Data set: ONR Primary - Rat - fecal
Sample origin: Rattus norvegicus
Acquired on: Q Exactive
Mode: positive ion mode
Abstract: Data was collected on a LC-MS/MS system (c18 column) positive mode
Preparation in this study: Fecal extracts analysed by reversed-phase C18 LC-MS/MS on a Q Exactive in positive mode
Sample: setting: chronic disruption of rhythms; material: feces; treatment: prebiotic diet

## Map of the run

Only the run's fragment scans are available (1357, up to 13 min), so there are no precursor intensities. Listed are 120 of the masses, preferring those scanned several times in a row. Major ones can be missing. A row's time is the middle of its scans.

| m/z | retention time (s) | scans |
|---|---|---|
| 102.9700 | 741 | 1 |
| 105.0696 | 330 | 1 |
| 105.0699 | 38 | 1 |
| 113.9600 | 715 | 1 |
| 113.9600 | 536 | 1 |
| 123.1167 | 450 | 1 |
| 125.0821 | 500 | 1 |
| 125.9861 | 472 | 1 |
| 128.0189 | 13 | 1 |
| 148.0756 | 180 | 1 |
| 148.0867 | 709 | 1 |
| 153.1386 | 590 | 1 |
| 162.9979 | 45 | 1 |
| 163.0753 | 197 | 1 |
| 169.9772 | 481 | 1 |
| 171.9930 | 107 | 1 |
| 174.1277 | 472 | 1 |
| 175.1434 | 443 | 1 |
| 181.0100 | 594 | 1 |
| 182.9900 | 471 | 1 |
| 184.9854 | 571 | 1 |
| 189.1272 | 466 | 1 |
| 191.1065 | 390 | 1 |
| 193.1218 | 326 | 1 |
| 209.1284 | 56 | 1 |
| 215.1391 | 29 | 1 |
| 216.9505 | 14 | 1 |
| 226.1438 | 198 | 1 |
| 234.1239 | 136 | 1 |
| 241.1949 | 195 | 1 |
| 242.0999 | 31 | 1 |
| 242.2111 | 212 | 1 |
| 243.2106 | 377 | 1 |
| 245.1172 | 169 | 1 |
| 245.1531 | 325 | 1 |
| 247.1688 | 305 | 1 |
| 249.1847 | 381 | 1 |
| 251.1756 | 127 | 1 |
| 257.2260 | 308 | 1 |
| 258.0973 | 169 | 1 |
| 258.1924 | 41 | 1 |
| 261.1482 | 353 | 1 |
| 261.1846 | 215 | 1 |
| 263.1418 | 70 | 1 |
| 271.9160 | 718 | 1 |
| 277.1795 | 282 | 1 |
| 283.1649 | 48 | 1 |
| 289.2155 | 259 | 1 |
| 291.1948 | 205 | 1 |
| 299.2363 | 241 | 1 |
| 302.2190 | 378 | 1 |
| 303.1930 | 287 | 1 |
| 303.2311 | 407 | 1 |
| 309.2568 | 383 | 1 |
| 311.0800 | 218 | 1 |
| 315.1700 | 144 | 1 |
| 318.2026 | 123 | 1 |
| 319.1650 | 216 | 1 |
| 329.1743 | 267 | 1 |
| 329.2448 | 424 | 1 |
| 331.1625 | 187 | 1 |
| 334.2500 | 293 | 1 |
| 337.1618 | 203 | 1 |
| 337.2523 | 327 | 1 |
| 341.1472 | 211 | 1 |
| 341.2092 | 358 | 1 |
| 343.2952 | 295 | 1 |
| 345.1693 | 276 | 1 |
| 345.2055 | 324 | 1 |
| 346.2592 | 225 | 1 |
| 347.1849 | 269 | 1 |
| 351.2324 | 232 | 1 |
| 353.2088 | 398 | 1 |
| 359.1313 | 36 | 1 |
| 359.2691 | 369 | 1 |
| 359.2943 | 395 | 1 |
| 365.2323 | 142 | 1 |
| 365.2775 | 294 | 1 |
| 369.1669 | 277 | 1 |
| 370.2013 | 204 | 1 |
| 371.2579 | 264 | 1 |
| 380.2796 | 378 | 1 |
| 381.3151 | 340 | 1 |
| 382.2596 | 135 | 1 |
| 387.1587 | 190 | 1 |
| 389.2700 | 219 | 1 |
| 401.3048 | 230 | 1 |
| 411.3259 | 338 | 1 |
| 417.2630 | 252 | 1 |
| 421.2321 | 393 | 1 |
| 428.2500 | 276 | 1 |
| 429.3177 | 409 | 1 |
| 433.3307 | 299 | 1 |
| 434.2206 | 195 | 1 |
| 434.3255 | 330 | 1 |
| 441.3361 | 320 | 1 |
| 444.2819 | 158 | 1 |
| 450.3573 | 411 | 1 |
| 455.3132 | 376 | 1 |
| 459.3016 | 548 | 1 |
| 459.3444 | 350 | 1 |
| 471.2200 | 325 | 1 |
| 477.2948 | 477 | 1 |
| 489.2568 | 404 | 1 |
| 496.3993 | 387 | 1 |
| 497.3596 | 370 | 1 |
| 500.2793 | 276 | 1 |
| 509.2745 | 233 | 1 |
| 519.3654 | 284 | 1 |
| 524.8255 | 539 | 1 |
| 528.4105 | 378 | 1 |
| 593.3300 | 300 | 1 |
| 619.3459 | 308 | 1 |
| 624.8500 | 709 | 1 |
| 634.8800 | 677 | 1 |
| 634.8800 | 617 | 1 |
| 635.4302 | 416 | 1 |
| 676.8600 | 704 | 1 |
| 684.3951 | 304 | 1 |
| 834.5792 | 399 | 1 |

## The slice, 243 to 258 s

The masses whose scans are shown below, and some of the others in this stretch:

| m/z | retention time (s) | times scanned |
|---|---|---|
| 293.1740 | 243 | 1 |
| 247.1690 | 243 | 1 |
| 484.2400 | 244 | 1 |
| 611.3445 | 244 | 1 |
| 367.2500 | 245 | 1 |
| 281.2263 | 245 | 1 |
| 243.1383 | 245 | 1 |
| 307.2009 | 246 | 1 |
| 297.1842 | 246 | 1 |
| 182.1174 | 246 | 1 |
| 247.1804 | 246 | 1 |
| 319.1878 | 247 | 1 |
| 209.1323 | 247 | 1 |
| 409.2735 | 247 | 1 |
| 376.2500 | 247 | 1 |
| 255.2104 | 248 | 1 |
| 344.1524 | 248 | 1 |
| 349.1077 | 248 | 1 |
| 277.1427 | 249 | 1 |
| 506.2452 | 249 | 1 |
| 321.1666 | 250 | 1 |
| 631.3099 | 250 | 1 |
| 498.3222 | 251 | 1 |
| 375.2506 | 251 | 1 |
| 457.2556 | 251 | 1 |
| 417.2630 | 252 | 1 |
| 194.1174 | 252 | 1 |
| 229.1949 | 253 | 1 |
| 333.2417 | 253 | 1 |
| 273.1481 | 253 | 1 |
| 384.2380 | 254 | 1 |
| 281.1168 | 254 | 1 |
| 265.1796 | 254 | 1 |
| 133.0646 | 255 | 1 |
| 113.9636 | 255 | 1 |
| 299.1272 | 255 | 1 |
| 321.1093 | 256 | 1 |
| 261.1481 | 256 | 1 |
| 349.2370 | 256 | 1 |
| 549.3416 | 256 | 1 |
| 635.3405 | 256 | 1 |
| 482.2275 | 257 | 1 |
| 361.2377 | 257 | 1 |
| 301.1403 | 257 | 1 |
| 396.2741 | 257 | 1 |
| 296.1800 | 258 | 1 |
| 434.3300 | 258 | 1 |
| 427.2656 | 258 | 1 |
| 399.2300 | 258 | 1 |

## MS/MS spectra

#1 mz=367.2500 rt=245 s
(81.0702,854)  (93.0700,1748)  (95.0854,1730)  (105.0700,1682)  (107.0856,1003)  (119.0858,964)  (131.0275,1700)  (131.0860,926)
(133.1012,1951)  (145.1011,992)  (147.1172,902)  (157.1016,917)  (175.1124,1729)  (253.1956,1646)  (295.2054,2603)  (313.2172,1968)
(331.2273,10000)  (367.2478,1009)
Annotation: Ion C21H35O5+, likely [M+H]+ of C21H34O5; structure open. Estimated probability 0.95. Class: Steroids and steroid derivatives.
Chance of each structure for C21H34O5 [M+H]+:
- 25% Cortolone, CC12CCC(O)CC1CCC1C2C(=O)CC2(C)C1CCC2(O)C(O)CO
- 3% CC12CC(=O)C3C(CCC4C(O)C(O)CCC43C)C1CCC2C(O)CO (in silico)
- 72% none of these
Annotated peaks:
- 81.0702: C6H9+
- 93.0700: C7H9+
- 95.0854: C7H11+
- 105.0700: C8H9+
- 107.0856: C8H11+
- 119.0858: C9H11+
- 131.0860: C10H11+
- 133.1012: C10H13+
- 145.1011: C11H13+
- 147.1172: C11H15+
- 157.1016: C12H13+
- 175.1124: C12H15O+
- 253.1956: C19H25+
- 295.2054: C21H27O+
- 313.2172: C21H29O2+ (3 H2O lost)
- 331.2273: C21H31O3+ (2 H2O lost)
- 367.2478: precursor

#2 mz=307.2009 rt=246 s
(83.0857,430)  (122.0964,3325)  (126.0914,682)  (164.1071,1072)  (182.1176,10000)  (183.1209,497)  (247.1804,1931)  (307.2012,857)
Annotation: Best ion formula, uncertain: C17H27N2O3+. Estimated probability 0.51.
Annotated peaks:
- 83.0857: C6H11+
- 122.0964: C8H12N+
- 126.0914: C7H12NO+
- 164.1071: C10H14NO+
- 182.1176: C10H16NO2+
- 247.1804: C15H23N2O+ (C2H4O2 lost)
- 307.2012: precursor

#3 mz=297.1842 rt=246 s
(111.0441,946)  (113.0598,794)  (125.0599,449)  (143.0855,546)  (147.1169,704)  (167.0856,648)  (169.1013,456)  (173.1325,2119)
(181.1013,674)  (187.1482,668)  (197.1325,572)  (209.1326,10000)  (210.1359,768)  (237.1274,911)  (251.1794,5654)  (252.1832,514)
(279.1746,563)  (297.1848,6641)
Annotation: Ion C20H25O2+, likely [M+H]+ of C20H24O2; structure open. Estimated probability 0.95.
Chance of each structure for C20H24O2 [M+H]+:
- 44% CC(C)c1ccc2c(c1)CCC1C3=C(CCC21C)C(=O)OC3
- 56% none of these
Annotated peaks:
- 111.0441: C6H7O2+
- 113.0598: C6H9O2+
- 125.0599: C7H9O2+
- 143.0855: C11H11+
- 147.1169: C11H15+
- 167.0856: C13H11+
- 169.1013: C13H13+
- 173.1325: C13H17+
- 181.1013: C14H13+
- 187.1482: C14H19+
- 197.1325: C15H17+
- 209.1326: C16H17+ (C4H8O2 lost)
- 237.1274: C17H17O+ (C3H8O lost)
- 251.1794: C19H23+ (CH2O2 lost)
- 279.1746: C20H23O+ (H2O lost)
- 297.1848: precursor

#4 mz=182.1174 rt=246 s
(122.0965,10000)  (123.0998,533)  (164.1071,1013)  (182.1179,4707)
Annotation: Composition C10H16NO2+; not identified further. Estimated probability 1.00.
Annotated peaks:
- 122.0965: C8H12N+ (C2H4O2 lost)
- 164.1071: C10H14NO+ (H2O lost)
- 182.1179: precursor

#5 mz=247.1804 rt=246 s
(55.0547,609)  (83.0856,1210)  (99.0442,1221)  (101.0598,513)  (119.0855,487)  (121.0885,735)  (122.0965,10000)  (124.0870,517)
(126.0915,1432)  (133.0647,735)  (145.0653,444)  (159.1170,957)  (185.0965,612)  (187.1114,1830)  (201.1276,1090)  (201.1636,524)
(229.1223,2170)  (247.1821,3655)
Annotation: Composition C15H23N2O+; not identified further. Estimated probability 0.98.
Annotated peaks:
- 55.0547: C4H7+
- 83.0856: C6H11+
- 119.0855: C9H11+
- 122.0965: C8H12N+
- 126.0915: C7H12NO+
- 133.0647: C9H9O+
- 145.0653: C10H9O+
- 159.1170: C12H15+ (C3H8N2O lost)
- 187.1114: C13H15O+ (C2H8N2 lost)
- 201.1276: C14H17O+ (CH6N2 lost)
- 247.1821: precursor

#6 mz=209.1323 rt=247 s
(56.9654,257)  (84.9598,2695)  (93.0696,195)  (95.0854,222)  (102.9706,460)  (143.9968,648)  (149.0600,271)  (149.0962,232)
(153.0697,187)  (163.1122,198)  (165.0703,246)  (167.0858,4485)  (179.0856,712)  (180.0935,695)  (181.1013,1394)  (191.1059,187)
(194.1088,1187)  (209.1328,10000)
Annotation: Best ion formula, uncertain: C16H17+. Estimated probability 0.70.
Annotated peaks:
- 93.0696: C7H9+
- 95.0854: C7H11+
- 153.0697: C12H9+ (C4H8 lost)
- 165.0703: C13H9+ (C3H8 lost)
- 167.0858: C13H11+ (C3H6 lost)
- 179.0856: C14H11+ (C2H6 lost)
- 180.0935: C14H12+•
- 181.1013: C14H13+ (C2H4 lost)
- 194.1088: C15H14+•
- 209.1328: precursor

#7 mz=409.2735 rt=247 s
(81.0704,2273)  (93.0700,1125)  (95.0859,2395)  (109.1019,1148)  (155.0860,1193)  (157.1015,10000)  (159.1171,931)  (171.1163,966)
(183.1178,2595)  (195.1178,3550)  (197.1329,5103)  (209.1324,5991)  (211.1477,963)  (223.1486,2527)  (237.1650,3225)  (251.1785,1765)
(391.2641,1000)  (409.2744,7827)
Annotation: Composition C27H37O3+; not identified further. Estimated probability 0.98.
Annotated peaks:
- 81.0704: C6H9+
- 93.0700: C7H9+
- 95.0859: C7H11+
- 109.1019: C8H13+
- 155.0860: C12H11+
- 157.1015: C12H13+
- 159.1171: C12H15+
- 171.1163: C13H15+
- 183.1178: C14H15+
- 195.1178: C15H15+
- 197.1329: C15H17+
- 209.1324: C16H17+
- 211.1477: C16H19+
- 223.1486: C17H19+
- 237.1650: C18H21+
- 251.1785: C19H23+
- 391.2641: C27H35O2+ (H2O lost)
- 409.2744: precursor

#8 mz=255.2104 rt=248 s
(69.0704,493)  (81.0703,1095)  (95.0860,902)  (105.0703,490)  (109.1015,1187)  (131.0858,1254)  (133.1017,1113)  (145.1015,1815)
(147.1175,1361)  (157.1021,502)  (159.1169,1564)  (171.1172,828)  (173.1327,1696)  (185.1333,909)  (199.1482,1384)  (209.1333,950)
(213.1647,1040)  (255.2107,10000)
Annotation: Composition C19H27+; not identified further. Estimated probability 1.00. Class: Steroids and steroid derivatives.
Annotated peaks:
- 69.0704: C5H9+
- 81.0703: C6H9+
- 95.0860: C7H11+
- 105.0703: C8H9+
- 109.1015: C8H13+
- 131.0858: C10H11+
- 133.1017: C10H13+
- 145.1015: C11H13+
- 147.1175: C11H15+
- 157.1021: C12H13+ (C7H14 lost)
- 159.1169: C12H15+ (C7H12 lost)
- 171.1172: C13H15+ (C6H12 lost)
- 173.1327: C13H17+ (C6H10 lost)
- 185.1333: C14H17+ (C5H10 lost)
- 199.1482: C15H19+ (C4H8 lost)
- 213.1647: C16H21+ (C3H6 lost)
- 255.2107: precursor

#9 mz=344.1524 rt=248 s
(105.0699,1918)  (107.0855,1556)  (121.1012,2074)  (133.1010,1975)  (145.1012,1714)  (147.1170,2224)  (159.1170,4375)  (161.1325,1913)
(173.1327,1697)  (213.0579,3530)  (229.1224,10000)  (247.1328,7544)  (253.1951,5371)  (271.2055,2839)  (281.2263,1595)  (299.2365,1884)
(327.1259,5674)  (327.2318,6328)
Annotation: Ion C16H26NO5S+, likely [M+NH4]+ of C16H22O5S; structure open. Estimated probability 0.96.
Annotated peaks:
- 105.0699: C8H9+
- 107.0855: C8H11+
- 121.1012: C9H13+
- 133.1010: C10H13+
- 145.1012: C11H13+
- 147.1170: C11H15+
- 159.1170: C12H15+
- 161.1325: C12H17+
- 173.1327: C13H17+
- 213.0579: C10H13O3S+
- 229.1224: C15H17O2+
- 247.1328: C15H19O3+
- 327.1259: C16H23O5S+ (NH3 lost)

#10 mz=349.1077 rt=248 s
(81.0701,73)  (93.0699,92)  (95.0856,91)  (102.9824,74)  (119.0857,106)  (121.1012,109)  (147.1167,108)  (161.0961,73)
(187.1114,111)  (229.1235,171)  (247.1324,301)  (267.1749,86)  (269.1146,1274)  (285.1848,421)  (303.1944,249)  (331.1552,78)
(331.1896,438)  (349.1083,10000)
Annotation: Elutes with scan 9, and together they fit one molecule, C16H22O5S, as [M+NH4]+ there and [M+Na]+ here. That would make the ion C16H22NaO5S+.
Annotated peaks:
- 81.0701: C6H9+
- 93.0699: C7H9+
- 95.0856: C7H11+
- 102.9824: CH4NaO2S+
- 119.0857: C9H11+
- 121.1012: C9H13+
- 147.1167: C11H15+
- 161.0961: C11H13O+
- 187.1114: C13H15O+
- 247.1324: C15H19O3+
- 269.1146: C15H18NaO3+ (CH4O2S lost)
- 349.1083: precursor

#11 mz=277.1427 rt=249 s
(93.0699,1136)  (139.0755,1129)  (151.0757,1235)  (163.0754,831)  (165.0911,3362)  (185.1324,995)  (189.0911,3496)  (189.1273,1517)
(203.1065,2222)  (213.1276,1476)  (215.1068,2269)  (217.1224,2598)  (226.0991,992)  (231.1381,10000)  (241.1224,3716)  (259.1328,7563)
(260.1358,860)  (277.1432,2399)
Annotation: Ion C16H21O4+, likely [M+H]+ of C16H20O4; structure open. Estimated probability 0.85.
Chance of each structure:
- 21% CC1=C(C)C(=O)C(CCC2(C)CCC(=O)O2)=C(C)C1=O as [M+H]+
- 16% CC(=CCC1=C(C)C(=O)C(C)=C(C)C1=O)CCC(=O)O as [M+H]+
- 7% Tocopheronic acid, CC1=C(C)C(=O)C(CCC(C)(O)CCC(=O)O)=C(C)C1=O as [M+H-H2O]+
- 56% none of these
Annotated peaks:
- 93.0699: C7H9+
- 139.0755: C8H11O2+
- 151.0757: C9H11O2+
- 163.0754: C10H11O2+
- 165.0911: C10H13O2+
- 185.1324: C14H17+ (C2H4O4 lost)
- 189.0911: C12H13O2+ (C4H8O2 lost)
- 189.1273: C13H17O+ (C3H4O3 lost)
- 203.1065: C13H15O2+ (C3H6O2 lost)
- 213.1276: C15H17O+ (CH2O2 + H2O lost)
- 215.1068: C14H15O2+ (C2H6O2 lost)
- 217.1224: C14H17O2+ (C2H4O2 lost)
- 231.1381: C15H19O2+ (CH2O2 lost)
- 241.1224: C16H17O2+ (2 H2O lost)
- 259.1328: C16H19O3+ (H2O lost)
- 277.1432: precursor

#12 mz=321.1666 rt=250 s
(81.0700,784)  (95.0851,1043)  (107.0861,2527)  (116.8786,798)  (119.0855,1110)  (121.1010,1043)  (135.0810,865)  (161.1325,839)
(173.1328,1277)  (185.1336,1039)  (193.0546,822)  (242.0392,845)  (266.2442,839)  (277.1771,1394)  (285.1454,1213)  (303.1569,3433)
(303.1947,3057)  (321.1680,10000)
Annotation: Best ion formula, uncertain: C16H26NaO5+. Estimated probability 0.74.
Annotated peaks:
- 81.0700: C6H9+
- 95.0851: C7H11+
- 107.0861: C8H11+
- 119.0855: C9H11+
- 121.1010: C9H13+
- 135.0810: C9H11O+
- 161.1325: C12H17+
- 173.1328: C13H17+
- 185.1336: C14H17+
- 277.1771: C15H26NaO3+ (CO2 lost)
- 303.1569: C16H24NaO4+ (H2O lost)
- 321.1680: precursor

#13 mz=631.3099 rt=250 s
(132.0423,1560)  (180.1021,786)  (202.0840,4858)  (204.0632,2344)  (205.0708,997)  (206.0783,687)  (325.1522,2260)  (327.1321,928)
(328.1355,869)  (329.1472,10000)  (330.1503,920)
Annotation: Best ion formula, uncertain: C33H44N4NaO7+. Estimated probability 0.51.
Chance of each structure for C33H44N4O7 [M+Na]+:
- 25% CCC1=C(C)C(Cc2[nH]c(Cc3[nH]c(CC4NC(=O)C(C)=C4CCO)c(C)c3CCC(=O)O)c(CCC(=O)O)c2C)NC1=O
- 75% none of these
Annotated peaks:
- 132.0423: C6H7NNaO+
- 180.1021: C10H14NO2+
- 202.0840: C10H13NNaO2+
- 204.0632: C9H11NNaO3+
- 205.0708: C8H13O6+
- 327.1321: C16H20N2NaO4+

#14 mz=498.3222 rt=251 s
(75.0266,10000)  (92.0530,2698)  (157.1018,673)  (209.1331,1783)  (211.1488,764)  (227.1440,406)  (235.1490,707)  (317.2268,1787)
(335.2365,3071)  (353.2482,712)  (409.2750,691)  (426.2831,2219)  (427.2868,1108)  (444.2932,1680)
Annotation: Ion C27H48NO5S+, likely [M+H]+ of C27H47NO5S; structure open. Estimated probability 0.97. Class: Steroids and steroid derivatives.
Chance of each structure for C27H47NO5S [M+H]+:
- 14% CSCCNC(=O)CCC(C)C1CCC2C3C(O)C(O)C4CC(O)CCC4(C)C3CC(O)C12C (in silico)
- 3% CSCCNC(=O)CCC(C)C1CCC2C3C(O)CC4(O)CC(O)CCC4(C)C3CC(O)C12C (in silico)
- 83% none of these
Annotated peaks:
- 75.0266: C3H7S+
- 92.0530: C3H10NS+
- 157.1018: C12H13+
- 209.1331: C16H17+
- 211.1488: C16H19+
- 227.1440: C16H19O+
- 235.1490: C18H19+
- 317.2268: C24H29+
- 335.2365: C24H31O+
- 353.2482: C24H33O2+
- 426.2831: C27H40NOS+
- 444.2932: C27H42NO2S+ (3 H2O lost)

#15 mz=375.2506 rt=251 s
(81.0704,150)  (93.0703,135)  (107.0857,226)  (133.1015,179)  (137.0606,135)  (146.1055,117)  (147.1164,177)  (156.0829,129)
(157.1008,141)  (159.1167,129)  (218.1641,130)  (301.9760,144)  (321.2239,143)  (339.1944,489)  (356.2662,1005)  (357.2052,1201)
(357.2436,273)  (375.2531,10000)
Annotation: Best ion formula, uncertain: C23H35O4+. A better scan would help confirm this.

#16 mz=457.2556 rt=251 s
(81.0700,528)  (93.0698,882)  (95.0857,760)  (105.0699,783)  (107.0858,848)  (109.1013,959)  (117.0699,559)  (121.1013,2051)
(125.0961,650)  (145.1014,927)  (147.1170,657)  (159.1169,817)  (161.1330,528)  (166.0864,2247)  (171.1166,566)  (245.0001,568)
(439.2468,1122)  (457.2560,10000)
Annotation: Ion C25H38NaO6+, likely [M+Na]+ of C25H38O6; structure open. A better scan would help confirm this. Estimated probability 0.91.
Annotated peaks:
- 81.0700: C6H9+
- 93.0698: C7H9+
- 95.0857: C7H11+
- 105.0699: C8H9+
- 107.0858: C8H11+
- 109.1013: C8H13+
- 117.0699: C9H9+
- 121.1013: C9H13+
- 125.0961: C8H13O+
- 145.1014: C11H13+
- 147.1170: C11H15+
- 159.1169: C12H15+
- 161.1330: C12H17+
- 171.1166: C13H15+
- 439.2468: C25H36NaO5+ (H2O lost)
- 457.2560: precursor

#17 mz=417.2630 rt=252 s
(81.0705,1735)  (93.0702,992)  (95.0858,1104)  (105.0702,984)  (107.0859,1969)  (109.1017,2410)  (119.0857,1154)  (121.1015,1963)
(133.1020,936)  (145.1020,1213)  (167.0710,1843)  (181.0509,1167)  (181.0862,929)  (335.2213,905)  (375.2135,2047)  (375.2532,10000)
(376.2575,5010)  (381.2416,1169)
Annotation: Ion C25H37O5+, likely [M+H]+ of C25H36O5; structure open. Estimated probability 0.85.
Chance of each structure for C25H36O5 [M+H]+:
- 46% manoalide, CC(=CCCC1=CCC(C2=CC(=O)OC2O)OC1O)CCC1=C(C)CCCC1(C)C
- 5% Pregnenolone succinate, CC(=O)C1CCC2C3CC=C4CC(OC(=O)CCC(=O)O)CCC4(C)C3CCC12C
- 4% CC(=CC=C1OC(=O)C=C1C)CCC1C(C)(O)CC(O)C2C(C)(C=O)CCCC12C
- 45% none of these
Annotated peaks:
- 81.0705: C6H9+
- 93.0702: C7H9+
- 95.0858: C7H11+
- 105.0702: C8H9+
- 107.0859: C8H11+
- 109.1017: C8H13+
- 119.0857: C9H11+
- 121.1015: C9H13+
- 133.1020: C10H13+
- 145.1020: C11H13+
- 167.0710: C9H11O3+
- 181.0862: C10H13O3+
- 335.2213: C20H31O4+ (C5H6O lost)
- 375.2532: C23H35O4+ (C2H2O lost)
- 381.2416: C25H33O3+ (2 H2O lost)

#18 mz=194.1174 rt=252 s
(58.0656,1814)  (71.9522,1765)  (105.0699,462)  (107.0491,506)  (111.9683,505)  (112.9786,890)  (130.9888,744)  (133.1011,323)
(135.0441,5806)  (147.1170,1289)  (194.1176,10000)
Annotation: Ion C11H16NO2+, likely [M]+ of C11H16NO2; structure open. Estimated probability 0.79.
Chance of each structure for C11H16NO2 [M]+:
- 48% (4-carboxyphenyl)methyl-trimethylazanium, C[N+](C)(C)Cc1ccc(C(=O)O)cc1
- 3% (3-carboxyphenyl)methyl-trimethylazanium, C[N+](C)(C)Cc1cccc(C(=O)O)c1
- 49% none of these
Annotated peaks:
- 58.0656: C3H8N+
- 105.0699: C8H9+ (C3H7NO2 lost)
- 107.0491: C7H7O+ (C4H9NO lost)
- 133.1011: C10H13+ (CH3NO2 lost)
- 135.0441: C8H7O2+ (C3H9N lost)
- 194.1176: precursor

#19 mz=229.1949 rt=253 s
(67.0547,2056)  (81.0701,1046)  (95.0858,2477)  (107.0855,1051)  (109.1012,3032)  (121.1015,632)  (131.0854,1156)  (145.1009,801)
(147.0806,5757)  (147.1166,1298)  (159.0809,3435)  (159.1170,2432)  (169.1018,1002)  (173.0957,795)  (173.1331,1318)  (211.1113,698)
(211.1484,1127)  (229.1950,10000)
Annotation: Best ion formula, uncertain: C17H25+. Estimated probability 0.74.
Annotated peaks:
- 67.0547: C5H7+
- 81.0701: C6H9+
- 95.0858: C7H11+
- 107.0855: C8H11+
- 109.1012: C8H13+
- 121.1015: C9H13+
- 131.0854: C10H11+ (C7H14 lost)
- 145.1009: C11H13+ (C6H12 lost)
- 147.1166: C11H15+ (C6H10 lost)
- 159.1170: C12H15+ (C5H10 lost)
- 173.1331: C13H17+ (C4H8 lost)
- 229.1950: precursor

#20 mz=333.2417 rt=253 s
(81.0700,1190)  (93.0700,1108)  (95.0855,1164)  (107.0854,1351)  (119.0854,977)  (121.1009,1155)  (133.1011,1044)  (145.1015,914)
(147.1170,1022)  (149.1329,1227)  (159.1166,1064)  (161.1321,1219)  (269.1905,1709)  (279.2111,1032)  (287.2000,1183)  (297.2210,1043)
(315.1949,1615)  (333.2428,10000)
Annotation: Ion C21H33O3+, likely [M+H]+ of C21H32O3; structure open. Estimated probability 0.88. Class: Steroids and steroid derivatives.
Chance of each structure for C21H32O3 [M+H]+:
- 10% CC12CCC3C(CCC4CC(O)CCC43C)C1CC=C2C(=O)CO (in silico)
- 7% Alfaxalone, CC(=O)C1CCC2C3CCC4CC(O)CCC4(C)C3C(=O)CC12C
- 6% CC(=O)C1=CC(O)C2C3CCC4CC(O)CCC4(C)C3CCC12C
- 4% CC(=O)C1CC2C3CCC4CC(O)CCC4(C)C3CCC2(C)C1=O
- 3% CC(=O)C12OC1CC1C3CCC4CC(O)CCC4(C)C3CCC12C
- 70% none of these
Annotated peaks:
- 81.0700: C6H9+
- 93.0700: C7H9+
- 95.0855: C7H11+
- 107.0854: C8H11+
- 119.0854: C9H11+
- 121.1009: C9H13+
- 133.1011: C10H13+
- 145.1015: C11H13+
- 147.1170: C11H15+
- 149.1329: C11H17+
- 159.1166: C12H15+
- 161.1321: C12H17+
- 269.1905: C19H25O+
- 279.2111: C21H27+ (3 H2O lost)
- 287.2000: C19H27O2+ (C2H6O lost)
- 297.2210: C21H29O+ (2 H2O lost)
- 333.2428: precursor

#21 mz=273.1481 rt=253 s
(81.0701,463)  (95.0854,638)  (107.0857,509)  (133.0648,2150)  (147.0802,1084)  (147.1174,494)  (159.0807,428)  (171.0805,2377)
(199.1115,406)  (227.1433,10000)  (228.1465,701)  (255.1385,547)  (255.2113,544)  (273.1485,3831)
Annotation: Ion C17H21O3+, likely [M+H]+ of C17H20O3; structure open. Estimated probability 0.86.
Chance of each structure for C17H20O3 [M+H]+:
- 12% CC1(C(=O)O)CCCC2(C)c3ccccc3C(=O)CC12
- 11% CC12CCC3c4ccc(O)cc4CCC3C1COC2=O
- 77% none of these
Annotated peaks:
- 81.0701: C6H9+
- 95.0854: C7H11+
- 107.0857: C8H11+
- 133.0648: C9H9O+
- 147.0802: C10H11O+
- 147.1174: C11H15+
- 159.0807: C11H11O+
- 171.0805: C12H11O+
- 199.1115: C14H15O+ (C3H6O2 lost)
- 227.1433: C16H19O+ (CH2O2 lost)
- 255.1385: C17H19O2+ (H2O lost)
- 273.1485: precursor

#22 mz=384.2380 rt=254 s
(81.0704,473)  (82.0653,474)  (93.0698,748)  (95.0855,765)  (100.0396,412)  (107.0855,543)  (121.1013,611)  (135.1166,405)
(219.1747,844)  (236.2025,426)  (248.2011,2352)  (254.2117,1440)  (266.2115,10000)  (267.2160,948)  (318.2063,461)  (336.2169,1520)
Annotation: Best ion formula, uncertain: C20H34NO6+. Estimated probability 0.76.
Annotated peaks:
- 81.0704: C6H9+
- 82.0653: C5H8N+
- 93.0698: C7H9+
- 95.0855: C7H11+
- 100.0396: C4H6NO2+
- 107.0855: C8H11+
- 121.1013: C9H13+
- 135.1166: C10H15+
- 219.1747: C15H23O+
- 248.2011: C16H26NO+
- 254.2117: C15H28NO2+
- 266.2115: C16H28NO2+
- 318.2063: C19H28NO3+
- 336.2169: C19H30NO4+ (CH4O2 lost)

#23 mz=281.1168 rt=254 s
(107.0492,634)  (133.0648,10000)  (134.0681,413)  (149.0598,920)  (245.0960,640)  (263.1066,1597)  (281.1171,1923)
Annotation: Composition C18H17O3+; not identified further. Estimated probability 0.98. Class: Furanoid lignans.
Annotated peaks:
- 107.0492: C7H7O+
- 133.0648: C9H9O+
- 149.0598: C9H9O2+
- 245.0960: C18H13O+ (2 H2O lost)
- 263.1066: C18H15O2+ (H2O lost)
- 281.1171: precursor

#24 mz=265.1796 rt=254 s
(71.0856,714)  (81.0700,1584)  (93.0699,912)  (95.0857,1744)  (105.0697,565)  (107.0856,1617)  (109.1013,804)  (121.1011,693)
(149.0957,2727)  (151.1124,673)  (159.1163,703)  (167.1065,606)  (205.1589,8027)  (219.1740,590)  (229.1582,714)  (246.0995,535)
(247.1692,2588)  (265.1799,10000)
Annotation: Composition C16H25O3+; not identified further. Estimated probability 1.00.
Annotated peaks:
- 71.0856: C5H11+
- 81.0700: C6H9+
- 93.0699: C7H9+
- 95.0857: C7H11+
- 105.0697: C8H9+
- 107.0856: C8H11+
- 109.1013: C8H13+
- 121.1011: C9H13+
- 149.0957: C10H13O+
- 151.1124: C10H15O+
- 159.1163: C12H15+
- 167.1065: C10H15O2+ (C6H10O lost)
- 205.1589: C14H21O+ (C2H4O2 lost)
- 219.1740: C15H23O+ (CH2O2 lost)
- 229.1582: C16H21O+ (2 H2O lost)
- 247.1692: C16H23O2+ (H2O lost)
- 265.1799: precursor

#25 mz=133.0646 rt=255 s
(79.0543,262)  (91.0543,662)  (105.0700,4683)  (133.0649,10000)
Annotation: Composition C9H9O+; not identified further. Estimated probability 1.00.
Annotated peaks:
- 79.0543: C6H7+ (C3H2O lost)
- 91.0543: C7H7+ (C2H2O lost)
- 105.0700: C8H9+ (CO lost)
- 133.0649: precursor

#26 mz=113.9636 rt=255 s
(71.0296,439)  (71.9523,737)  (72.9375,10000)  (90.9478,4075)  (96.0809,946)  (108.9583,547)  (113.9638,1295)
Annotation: Probably not a sample metabolite as such: iron adduct ion, FeC2H4NO+. Estimated probability 0.97.

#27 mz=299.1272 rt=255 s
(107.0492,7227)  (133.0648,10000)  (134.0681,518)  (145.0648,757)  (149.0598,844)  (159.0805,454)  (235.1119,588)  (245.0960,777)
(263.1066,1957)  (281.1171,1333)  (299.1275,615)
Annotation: [M+H]+, C18H18O4, O1CC(Cc2cccc(O)c2)C(Cc2cccc(O)c2)C1=O, Enterolactone [level 2].
Annotated peaks:
- 107.0492: C7H7O+ (*Cc1cccc(O)c1)
- 133.0648: C9H9O+
- 145.0648: C10H9O+
- 149.0598: C9H9O2+
- 159.0805: C11H11O+
- 235.1119: C17H15O+ (CH2O2 + H2O lost)
- 245.0960: C18H13O+ (3 H2O lost)
- 263.1066: C18H15O2+ (2 H2O lost)
- 281.1171: C18H17O3+ (H2O lost)
- 299.1275: precursor

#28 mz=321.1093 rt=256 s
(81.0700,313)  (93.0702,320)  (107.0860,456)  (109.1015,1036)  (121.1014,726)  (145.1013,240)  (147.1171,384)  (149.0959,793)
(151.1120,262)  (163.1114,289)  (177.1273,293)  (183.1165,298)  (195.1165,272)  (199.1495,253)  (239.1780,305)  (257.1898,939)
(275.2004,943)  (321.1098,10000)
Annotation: Elutes with scan 27, and the two masses fit one molecule, C18H18O4, as [M+H]+ there and [M+Na]+ here. So this ion is probably C18H18NaO4+.
Chance of each structure for C18H18O4 [M+Na]+:
- 46% metochalcone, COc1ccc(C=CC(=O)c2ccc(OC)cc2OC)cc1
- 54% none of these
Annotated peaks:
- 81.0700: C6H9+
- 93.0702: C7H9+
- 107.0860: C8H11+
- 109.1015: C8H13+
- 121.1014: C9H13+
- 145.1013: C11H13+
- 147.1171: C11H15+
- 149.0959: C10H13O+
- 151.1120: C10H15O+
- 163.1114: C11H15O+
- 183.1165: C14H15+
- 195.1165: C15H15+
- 321.1098: precursor

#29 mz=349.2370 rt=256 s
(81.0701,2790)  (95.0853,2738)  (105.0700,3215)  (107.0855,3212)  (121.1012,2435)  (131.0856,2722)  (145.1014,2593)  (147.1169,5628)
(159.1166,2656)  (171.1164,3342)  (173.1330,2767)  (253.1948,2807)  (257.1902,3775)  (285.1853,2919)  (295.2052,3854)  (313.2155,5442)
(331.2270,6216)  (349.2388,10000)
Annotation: Tentatively Alfadolone, CC12CC(=O)C3C(CCC4CC(O)CCC43C)C1CCC2C(=O)CO or a related isomer (C21H32O4, [M+H]+). Estimated probability 0.67.
Chance of each structure for C21H32O4 [M+H]+:
- 46% Alfadolone, CC12CC(=O)C3C(CCC4CC(O)CCC43C)C1CCC2C(=O)CO
- 20% CC(=O)C1(O)CCC2C3CCC4CC(O)CCC4(C)C3C(=O)CC21C
- 7% CC(=O)C1CCC2C3CCC4CC(O)C(O)CC4(C)C3C(=O)CC12C
- 27% none of these
Annotated peaks:
- 81.0701: C6H9+
- 95.0853: C7H11+
- 105.0700: C8H9+
- 107.0855: C8H11+
- 121.1012: C9H13+
- 131.0856: C10H11+
- 145.1014: C11H13+
- 147.1169: C11H15+
- 159.1166: C12H15+
- 171.1164: C13H15+
- 173.1330: C13H17+
- 253.1948: C19H25+
- 257.1902: C18H25O+ (C3H8O3 lost)
- 285.1853: C19H25O2+
- 295.2052: C21H27O+ (3 H2O lost)
- 313.2155: C21H29O2+ (2 H2O lost)
- 331.2270: C21H31O3+ (H2O lost)
- 349.2388: precursor

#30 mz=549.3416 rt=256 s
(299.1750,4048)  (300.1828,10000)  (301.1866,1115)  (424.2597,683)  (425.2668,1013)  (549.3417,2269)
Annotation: Best ion formula, uncertain: C32H45N4O4+. A better scan would help confirm this. Estimated probability 0.87.
Annotated peaks:
- 299.1750: C18H23N2O2+
- 300.1828: C18H24N2O2+•
- 424.2597: C25H34N3O3+
- 425.2668: C25H35N3O3+•
- 549.3417: precursor

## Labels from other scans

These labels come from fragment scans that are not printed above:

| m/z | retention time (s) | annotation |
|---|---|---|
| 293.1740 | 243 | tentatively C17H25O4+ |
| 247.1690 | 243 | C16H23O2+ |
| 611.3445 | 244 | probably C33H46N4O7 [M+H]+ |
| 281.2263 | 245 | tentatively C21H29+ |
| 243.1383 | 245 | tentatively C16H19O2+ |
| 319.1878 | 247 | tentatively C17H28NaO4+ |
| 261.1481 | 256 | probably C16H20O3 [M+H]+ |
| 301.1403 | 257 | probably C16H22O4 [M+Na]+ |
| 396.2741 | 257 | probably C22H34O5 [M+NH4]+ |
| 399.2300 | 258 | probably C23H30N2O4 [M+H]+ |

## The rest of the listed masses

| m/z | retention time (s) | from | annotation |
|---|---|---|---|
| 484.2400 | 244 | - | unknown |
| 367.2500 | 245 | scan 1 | probably C21H34O5 [M+H]+ |
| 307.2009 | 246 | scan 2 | tentatively C17H27N2O3+ |
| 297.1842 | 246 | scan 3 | probably C20H24O2 [M+H]+ |
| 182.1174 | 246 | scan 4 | C10H16NO2+ |
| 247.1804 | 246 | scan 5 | C15H23N2O+ |
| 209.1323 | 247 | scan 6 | tentatively C16H17+ |
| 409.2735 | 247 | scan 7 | C27H37O3+ |
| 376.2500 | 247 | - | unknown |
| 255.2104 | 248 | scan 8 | C19H27+ |
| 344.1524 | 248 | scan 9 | probably C16H22O5S [M+NH4]+ |
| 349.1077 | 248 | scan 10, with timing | probably [M+Na]+ of the molecule that gives 344.1524 (C16H22O5S) |
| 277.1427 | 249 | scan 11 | probably C16H20O4 [M+H]+ |
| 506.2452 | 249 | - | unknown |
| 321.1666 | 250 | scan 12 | tentatively C16H26NaO5+ |
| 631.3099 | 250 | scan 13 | tentatively C33H44N4NaO7+ |
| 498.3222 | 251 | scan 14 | probably C27H47NO5S [M+H]+ |
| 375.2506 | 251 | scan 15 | tentatively C23H35O4+ |
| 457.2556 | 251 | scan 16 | probably C25H38O6 [M+Na]+ |
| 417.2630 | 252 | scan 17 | probably C25H36O5 [M+H]+ |
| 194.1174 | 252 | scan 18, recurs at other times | probably C11H16NO2 [M]+ (perhaps background, or a peak's tail) |
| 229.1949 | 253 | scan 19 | tentatively C17H25+ |
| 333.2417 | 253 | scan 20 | probably C21H32O3 [M+H]+ |
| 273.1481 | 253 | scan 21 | probably C17H20O3 [M+H]+ |
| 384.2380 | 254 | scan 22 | tentatively C20H34NO6+ |
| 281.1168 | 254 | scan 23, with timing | probably [M+H-H2O]+ of the molecule that gives 299.1272 (putatively Enterolactone) |
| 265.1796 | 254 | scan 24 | C16H25O3+ |
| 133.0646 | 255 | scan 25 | C9H9O+ |
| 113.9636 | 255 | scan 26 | probably an iron adduct ion |
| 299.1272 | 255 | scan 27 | putatively Enterolactone, C18H18O4 [M+H]+ |
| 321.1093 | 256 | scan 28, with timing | probably [M+Na]+ of the molecule that gives 299.1272 (putatively Enterolactone) |
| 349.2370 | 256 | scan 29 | tentatively Alfadolone or an isomer, C21H32O4 [M+H]+ |
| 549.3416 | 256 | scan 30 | tentatively C32H45N4O4+ |
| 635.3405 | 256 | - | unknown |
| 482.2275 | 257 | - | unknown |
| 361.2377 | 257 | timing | probably [M+H-H2O]+ of the molecule that gives 396.2741 (C22H34O5) |
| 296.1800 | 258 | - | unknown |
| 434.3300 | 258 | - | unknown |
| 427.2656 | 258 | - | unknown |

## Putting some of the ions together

- At 248 s, 2 masses probably come from one molecule, C16H22O5S: 344.1524 [M+NH4]+ and 349.1077 [M+Na]+.
- At 255 s, 3 masses probably come from one molecule, putatively Enterolactone (C18H18O4): 299.1272 [M+H]+, 321.1093 [M+Na]+ and 281.1168 [M+H-H2O]+.
- At 257 s, 2 masses probably come from one molecule, C22H34O5: 396.2741 [M+NH4]+ and 361.2377 [M+H-H2O]+.